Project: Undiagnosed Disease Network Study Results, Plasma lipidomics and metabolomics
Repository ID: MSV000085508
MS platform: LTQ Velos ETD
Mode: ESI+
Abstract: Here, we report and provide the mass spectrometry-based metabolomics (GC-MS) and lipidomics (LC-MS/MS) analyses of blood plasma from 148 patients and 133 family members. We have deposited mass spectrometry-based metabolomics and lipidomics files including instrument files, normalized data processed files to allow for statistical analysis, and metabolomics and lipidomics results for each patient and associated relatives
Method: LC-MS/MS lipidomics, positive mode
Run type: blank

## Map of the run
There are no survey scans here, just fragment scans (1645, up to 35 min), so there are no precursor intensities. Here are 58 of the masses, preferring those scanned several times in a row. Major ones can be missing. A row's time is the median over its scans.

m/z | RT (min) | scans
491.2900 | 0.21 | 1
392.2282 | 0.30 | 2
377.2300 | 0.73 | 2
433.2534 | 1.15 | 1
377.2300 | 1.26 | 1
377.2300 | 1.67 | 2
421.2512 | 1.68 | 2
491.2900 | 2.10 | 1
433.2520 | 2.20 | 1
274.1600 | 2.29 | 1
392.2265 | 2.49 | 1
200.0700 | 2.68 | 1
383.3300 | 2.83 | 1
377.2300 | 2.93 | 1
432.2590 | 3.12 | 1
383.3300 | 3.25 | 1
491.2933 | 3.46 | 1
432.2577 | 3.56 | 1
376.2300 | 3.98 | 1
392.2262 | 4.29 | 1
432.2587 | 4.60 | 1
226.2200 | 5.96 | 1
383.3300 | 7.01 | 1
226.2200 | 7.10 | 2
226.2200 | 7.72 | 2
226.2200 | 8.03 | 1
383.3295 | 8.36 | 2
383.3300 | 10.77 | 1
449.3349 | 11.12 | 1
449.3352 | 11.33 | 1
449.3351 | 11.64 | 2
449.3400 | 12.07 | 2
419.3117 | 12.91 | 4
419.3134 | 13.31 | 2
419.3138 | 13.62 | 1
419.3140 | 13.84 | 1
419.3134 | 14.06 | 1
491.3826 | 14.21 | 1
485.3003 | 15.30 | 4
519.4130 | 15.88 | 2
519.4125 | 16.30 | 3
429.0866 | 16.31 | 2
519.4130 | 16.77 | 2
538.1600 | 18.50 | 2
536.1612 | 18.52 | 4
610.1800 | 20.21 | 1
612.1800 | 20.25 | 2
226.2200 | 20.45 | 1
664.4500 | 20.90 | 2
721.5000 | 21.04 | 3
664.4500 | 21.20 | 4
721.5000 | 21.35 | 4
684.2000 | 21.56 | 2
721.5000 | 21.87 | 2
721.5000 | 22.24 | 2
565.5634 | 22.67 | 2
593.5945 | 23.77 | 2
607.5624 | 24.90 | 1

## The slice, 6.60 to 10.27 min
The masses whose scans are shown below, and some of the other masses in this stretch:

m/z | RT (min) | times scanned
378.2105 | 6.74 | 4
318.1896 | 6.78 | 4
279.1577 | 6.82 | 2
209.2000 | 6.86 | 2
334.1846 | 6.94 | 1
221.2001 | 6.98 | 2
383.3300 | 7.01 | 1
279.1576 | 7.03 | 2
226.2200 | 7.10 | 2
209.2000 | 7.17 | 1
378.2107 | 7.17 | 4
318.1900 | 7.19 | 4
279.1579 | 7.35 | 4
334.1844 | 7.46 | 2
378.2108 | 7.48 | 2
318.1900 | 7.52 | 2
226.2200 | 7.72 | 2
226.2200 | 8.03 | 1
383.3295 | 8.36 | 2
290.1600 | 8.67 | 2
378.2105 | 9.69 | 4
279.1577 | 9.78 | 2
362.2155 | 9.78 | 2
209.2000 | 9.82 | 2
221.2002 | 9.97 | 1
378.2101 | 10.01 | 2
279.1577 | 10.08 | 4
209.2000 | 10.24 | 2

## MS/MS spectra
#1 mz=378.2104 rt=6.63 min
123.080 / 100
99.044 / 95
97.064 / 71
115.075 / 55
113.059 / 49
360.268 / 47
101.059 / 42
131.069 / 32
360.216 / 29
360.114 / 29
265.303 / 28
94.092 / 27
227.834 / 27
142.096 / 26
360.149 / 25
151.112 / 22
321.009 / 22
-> Fragments with one fitting formula: 151.112 C10H15O+. Tentative formulas, best first: C17H32NO8+, score 0.26.

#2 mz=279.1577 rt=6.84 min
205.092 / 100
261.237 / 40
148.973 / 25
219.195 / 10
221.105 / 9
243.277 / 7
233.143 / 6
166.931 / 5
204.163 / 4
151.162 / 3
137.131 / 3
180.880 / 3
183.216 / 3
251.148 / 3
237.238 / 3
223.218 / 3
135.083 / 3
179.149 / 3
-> Composition C16H23O4+; not identified further. A better scan would help confirm this. Much of the strong signal is not assigned to this ion.

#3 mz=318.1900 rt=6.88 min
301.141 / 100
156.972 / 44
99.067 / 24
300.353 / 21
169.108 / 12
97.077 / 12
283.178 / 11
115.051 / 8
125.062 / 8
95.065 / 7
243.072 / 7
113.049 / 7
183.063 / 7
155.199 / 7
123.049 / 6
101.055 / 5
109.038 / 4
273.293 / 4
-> Composition C15H28NO6+; not identified further. A better scan would help confirm this. Much of the strong signal is not assigned to this ion.

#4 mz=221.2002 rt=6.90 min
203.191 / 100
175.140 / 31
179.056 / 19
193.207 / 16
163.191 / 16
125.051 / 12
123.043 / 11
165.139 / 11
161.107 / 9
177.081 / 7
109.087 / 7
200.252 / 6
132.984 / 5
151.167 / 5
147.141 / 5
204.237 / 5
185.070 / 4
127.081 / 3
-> Mass differences fit H2O to 203.191, C4H8 to 165.139. Fragments with one fitting formula: 165.139 C10H17N2+.

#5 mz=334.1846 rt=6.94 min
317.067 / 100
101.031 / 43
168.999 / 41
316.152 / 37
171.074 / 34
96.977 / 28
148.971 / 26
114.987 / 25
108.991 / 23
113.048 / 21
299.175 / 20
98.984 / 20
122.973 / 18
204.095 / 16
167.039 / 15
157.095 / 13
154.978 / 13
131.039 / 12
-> Ion formula probably C15H28NO7+. A better scan would help confirm this. Much of the strong signal is not assigned to this ion.

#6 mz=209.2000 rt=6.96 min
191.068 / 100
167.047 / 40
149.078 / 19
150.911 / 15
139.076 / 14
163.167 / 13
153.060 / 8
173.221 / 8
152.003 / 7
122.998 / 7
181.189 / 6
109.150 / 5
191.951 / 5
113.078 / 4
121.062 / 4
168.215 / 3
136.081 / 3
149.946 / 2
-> Reads as siloxane background ion. A better scan would help confirm this.

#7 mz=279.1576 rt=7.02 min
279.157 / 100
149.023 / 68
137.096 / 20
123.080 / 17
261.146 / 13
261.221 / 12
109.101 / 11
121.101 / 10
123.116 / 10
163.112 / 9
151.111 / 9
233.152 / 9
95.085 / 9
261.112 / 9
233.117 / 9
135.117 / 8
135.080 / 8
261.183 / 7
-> Ion C16H23O4+, likely [M+H]+ of C16H22O4; structure open.
Annotated peaks: 95.085: C7H11+; 109.101: C8H13+; 121.101: C9H13+; 123.080: C8H11O+; 123.116: C9H15+; 135.080: C9H11O+; 135.117: C10H15+; 137.096: C9H13O+; 149.023: C8H5O3+; 151.111: C10H15O+; 163.112: C11H15O+; 233.117: C14H17O3+ loss of C2H6O; 233.152: C15H21O2+ loss of CH2O2; 279.157: C16H23O4+ precursor
Candidates for C16H22O4 [M+H]+, with the chance of each: Dibutyl phthalate, CCCCOC(=O)c1ccccc1C(=O)OCCCC, p=16%; Octyl hydrogen phthalate, CCCCCCCCOC(=O)c1ccccc1C(=O)O, p=7%; not listed, p=77%

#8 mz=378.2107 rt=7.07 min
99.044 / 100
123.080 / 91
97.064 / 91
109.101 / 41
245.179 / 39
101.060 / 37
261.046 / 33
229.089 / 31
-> Ion formula probably C17H32NO8+. The call may need more than this one scan.
Annotated peaks: 97.064: C6H9O+; 99.044: C5H7O2+; 101.060: C5H9O2+; 109.101: C8H13+; 123.080: C8H11O+; 245.179: C16H23NO+•

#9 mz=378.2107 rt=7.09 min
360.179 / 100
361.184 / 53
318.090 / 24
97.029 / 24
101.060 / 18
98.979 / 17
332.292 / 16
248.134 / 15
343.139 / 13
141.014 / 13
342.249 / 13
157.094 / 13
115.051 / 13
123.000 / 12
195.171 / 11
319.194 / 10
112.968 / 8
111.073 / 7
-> Mass differences fit NH3 to 361.184. Fragments with one fitting formula: 97.029 C5H5O2+.

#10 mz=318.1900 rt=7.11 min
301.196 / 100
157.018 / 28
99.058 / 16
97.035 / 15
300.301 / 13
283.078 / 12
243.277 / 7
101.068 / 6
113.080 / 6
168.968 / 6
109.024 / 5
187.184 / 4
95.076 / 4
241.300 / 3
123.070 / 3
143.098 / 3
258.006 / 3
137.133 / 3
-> Composition C15H28NO6+; not identified further. A better scan would help confirm this. Much of the strong signal is not assigned to this ion.

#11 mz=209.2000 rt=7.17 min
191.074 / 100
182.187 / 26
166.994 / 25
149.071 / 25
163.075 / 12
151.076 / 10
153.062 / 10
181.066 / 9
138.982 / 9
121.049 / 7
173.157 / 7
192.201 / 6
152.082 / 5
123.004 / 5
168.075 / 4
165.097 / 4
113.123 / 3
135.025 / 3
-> Reads as siloxane background ion. A better scan would help confirm this.

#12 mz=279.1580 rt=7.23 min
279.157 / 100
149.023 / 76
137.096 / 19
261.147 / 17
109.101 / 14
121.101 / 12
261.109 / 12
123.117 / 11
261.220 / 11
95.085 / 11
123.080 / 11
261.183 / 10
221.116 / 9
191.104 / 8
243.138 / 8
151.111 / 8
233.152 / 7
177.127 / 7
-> Ion C16H23O4+, likely [M+H]+ of C16H22O4; structure open. Likely class: Benzene and substituted derivatives.
Annotated peaks: 95.085: C7H11+; 109.101: C8H13+; 121.101: C9H13+; 123.080: C8H11O+; 123.117: C9H15+; 137.096: C9H13O+; 149.023: C8H5O3+; 151.111: C10H15O+; 177.127: C12H17O+; 221.116: C13H17O3+ loss of C3H6O; 243.138: C16H19O2+ loss of 2 H2O; 261.147: C16H21O3+ loss of H2O; 279.157: C16H23O4+ precursor

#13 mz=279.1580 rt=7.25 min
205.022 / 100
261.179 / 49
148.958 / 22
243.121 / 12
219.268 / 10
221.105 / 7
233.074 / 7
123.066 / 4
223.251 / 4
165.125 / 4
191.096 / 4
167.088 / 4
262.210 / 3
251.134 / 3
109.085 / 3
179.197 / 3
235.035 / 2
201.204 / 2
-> Composition C16H23O4+; not identified further. A better scan would help confirm this. Much of the strong signal is not assigned to this ion.

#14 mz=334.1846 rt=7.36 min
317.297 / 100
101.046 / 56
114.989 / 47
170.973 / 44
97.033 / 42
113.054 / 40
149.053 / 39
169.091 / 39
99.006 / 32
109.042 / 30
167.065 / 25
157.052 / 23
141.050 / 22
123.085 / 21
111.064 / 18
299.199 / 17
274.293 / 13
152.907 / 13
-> Ion formula probably C15H28NO7+. A better scan would help confirm this. Much of the strong signal is not assigned to this ion.

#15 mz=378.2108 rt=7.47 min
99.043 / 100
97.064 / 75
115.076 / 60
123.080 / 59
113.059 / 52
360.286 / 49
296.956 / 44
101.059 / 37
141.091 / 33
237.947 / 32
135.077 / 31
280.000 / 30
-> Ion formula probably C17H32NO8+. The call may need more than this one scan.
Annotated peaks: 97.064: C6H9O+; 99.043: C5H7O2+; 101.059: C5H9O2+; 113.059: C6H9O2+; 115.076: C6H11O2+; 123.080: C8H11O+; 141.091: C8H13O2+
Candidates for C17H28O8 [M+NH4]+, with the chance of each: C(OCC(COCC1CO1)(COCC1CO1)COCC1CO1)C1CO1, p=11%; not listed, p=89%

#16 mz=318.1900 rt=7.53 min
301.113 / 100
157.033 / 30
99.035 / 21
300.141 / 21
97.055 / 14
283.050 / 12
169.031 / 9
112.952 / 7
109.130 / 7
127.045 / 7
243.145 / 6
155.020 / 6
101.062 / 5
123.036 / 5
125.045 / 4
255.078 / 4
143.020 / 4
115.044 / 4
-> Composition C15H28NO6+; not identified further. A better scan would help confirm this. Much of the strong signal is not assigned to this ion.

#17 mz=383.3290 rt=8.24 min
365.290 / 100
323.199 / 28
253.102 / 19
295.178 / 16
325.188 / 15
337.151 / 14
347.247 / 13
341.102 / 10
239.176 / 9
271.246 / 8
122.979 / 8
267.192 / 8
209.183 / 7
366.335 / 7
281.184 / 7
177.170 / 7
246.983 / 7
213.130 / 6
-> Ion formula probably C27H43O+. A better scan would help confirm this.

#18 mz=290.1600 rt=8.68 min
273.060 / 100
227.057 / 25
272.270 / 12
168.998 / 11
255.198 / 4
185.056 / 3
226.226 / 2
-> Composition C13H24NO6+; not identified further. A better scan would help confirm this. Much of the strong signal is not assigned to this ion.

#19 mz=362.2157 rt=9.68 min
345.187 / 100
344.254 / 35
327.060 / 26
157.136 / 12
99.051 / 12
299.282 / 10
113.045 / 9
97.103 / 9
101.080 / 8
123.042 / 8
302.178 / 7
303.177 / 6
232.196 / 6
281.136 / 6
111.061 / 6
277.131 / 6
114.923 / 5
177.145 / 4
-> Composition C17H32NO7+; not identified further. A better scan would help confirm this.

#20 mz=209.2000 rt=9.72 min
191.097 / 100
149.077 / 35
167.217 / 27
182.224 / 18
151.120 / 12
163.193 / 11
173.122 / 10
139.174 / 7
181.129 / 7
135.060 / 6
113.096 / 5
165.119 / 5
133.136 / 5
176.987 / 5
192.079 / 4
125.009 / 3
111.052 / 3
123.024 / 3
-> Ion formula probably C13H25N2+. A better scan would help confirm this. Much of the strong signal is not assigned to this ion.

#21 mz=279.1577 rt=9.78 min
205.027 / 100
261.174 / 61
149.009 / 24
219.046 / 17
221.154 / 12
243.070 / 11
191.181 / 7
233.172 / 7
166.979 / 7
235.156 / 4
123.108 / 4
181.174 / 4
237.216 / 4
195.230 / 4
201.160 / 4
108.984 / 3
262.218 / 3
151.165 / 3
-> Composition C16H23O4+; not identified further. A better scan would help confirm this. Much of the strong signal is not assigned to this ion.

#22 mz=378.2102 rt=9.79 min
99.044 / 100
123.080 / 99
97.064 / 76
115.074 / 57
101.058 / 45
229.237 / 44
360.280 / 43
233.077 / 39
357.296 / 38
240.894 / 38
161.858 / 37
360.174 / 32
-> Ion formula probably C17H32NO8+. A better scan would help confirm this.

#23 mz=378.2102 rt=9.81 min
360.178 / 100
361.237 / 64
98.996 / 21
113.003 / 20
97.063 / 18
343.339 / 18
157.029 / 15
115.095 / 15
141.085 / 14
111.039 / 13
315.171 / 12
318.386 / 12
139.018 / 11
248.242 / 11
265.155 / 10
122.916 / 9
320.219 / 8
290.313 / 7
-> Ion formula probably C17H32NO8+. A better scan would help confirm this.

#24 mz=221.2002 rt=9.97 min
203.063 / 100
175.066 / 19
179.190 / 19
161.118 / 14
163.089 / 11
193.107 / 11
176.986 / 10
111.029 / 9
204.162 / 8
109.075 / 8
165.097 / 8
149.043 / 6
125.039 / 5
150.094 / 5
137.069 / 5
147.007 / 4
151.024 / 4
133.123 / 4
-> Mass differences fit C2H2O to 179.190.

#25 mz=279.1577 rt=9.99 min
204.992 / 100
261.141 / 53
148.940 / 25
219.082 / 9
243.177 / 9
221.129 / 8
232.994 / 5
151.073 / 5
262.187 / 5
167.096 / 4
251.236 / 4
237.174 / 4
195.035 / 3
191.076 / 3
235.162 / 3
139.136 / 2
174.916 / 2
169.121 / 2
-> Composition C16H23O4+; not identified further. A better scan would help confirm this. Much of the strong signal is not assigned to this ion.

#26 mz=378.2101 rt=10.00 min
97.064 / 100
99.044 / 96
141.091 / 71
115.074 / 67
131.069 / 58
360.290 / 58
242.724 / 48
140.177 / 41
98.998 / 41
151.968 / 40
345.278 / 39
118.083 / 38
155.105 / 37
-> Ion formula probably C17H32NO8+. A better scan would help confirm this.
Annotated peaks: 97.064: C6H9O+; 99.044: C5H7O2+; 115.074: C6H11O2+; 131.069: C6H11O3+; 141.091: C8H13O2+

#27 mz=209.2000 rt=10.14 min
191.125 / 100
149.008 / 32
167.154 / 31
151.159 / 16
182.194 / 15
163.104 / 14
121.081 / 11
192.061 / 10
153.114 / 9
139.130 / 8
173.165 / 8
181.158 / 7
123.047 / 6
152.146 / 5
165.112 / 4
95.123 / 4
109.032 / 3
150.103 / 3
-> Mass differences fit C3H6 to 167.154. Fragments with one fitting formula: 167.154 C10H19N2+.

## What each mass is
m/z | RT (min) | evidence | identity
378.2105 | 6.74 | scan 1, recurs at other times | unknown (perhaps background, or a peak's tail)
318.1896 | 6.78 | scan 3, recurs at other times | probably C15H28NO6+ (the spectrum may be mixed) (perhaps background, or a peak's tail)
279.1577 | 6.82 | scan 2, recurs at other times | probably C16H23O4+ (the spectrum may be mixed) (perhaps background, or a peak's tail)
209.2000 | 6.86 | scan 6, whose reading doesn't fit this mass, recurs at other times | unknown (perhaps background, or a peak's tail)
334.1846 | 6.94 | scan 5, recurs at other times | tentatively C15H28NO7+ (the spectrum may be mixed) (perhaps background, or a peak's tail)
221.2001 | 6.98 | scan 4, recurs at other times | unknown (perhaps background, or a peak's tail)
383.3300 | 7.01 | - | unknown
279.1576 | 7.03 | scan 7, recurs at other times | probably C16H22O4 [M+H]+ (perhaps background, or a peak's tail)
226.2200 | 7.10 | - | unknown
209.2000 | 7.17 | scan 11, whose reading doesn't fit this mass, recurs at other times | unknown (perhaps background, or a peak's tail)
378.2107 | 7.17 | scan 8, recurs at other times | tentatively C17H32NO8+ (perhaps background, or a peak's tail)
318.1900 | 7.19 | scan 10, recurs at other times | probably C15H28NO6+ (the spectrum may be mixed) (perhaps background, or a peak's tail)
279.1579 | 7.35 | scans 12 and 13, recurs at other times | probably C16H22O4 [M+H]+ (perhaps background, or a peak's tail)
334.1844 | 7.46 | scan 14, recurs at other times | tentatively C15H28NO7+ (the spectrum may be mixed) (perhaps background, or a peak's tail)
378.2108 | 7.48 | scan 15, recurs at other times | tentatively C17H32NO8+ (perhaps background, or a peak's tail)
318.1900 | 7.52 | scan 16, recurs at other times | probably C15H28NO6+ (the spectrum may be mixed) (perhaps background, or a peak's tail)
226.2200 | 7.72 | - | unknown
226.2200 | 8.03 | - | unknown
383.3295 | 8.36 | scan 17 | tentatively C27H43O+
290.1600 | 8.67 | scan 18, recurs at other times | probably C13H24NO6+ (the spectrum may be mixed) (perhaps background, or a peak's tail)
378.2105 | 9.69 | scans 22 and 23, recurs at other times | tentatively C17H32NO8+ (perhaps background, or a peak's tail)
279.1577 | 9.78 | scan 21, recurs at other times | probably C16H23O4+ (the spectrum may be mixed) (perhaps background, or a peak's tail)
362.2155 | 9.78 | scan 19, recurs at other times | probably C17H32NO7+ (perhaps background, or a peak's tail)
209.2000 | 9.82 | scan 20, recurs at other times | tentatively C13H25N2+ (the spectrum may be mixed) (perhaps background, or a peak's tail)
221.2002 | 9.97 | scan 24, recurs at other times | unknown (perhaps background, or a peak's tail)
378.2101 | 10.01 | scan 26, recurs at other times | tentatively C17H32NO8+ (perhaps background, or a peak's tail)
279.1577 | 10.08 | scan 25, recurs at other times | probably C16H23O4+ (the spectrum may be mixed) (perhaps background, or a peak's tail)
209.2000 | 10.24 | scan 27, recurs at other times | unknown (perhaps background, or a peak's tail)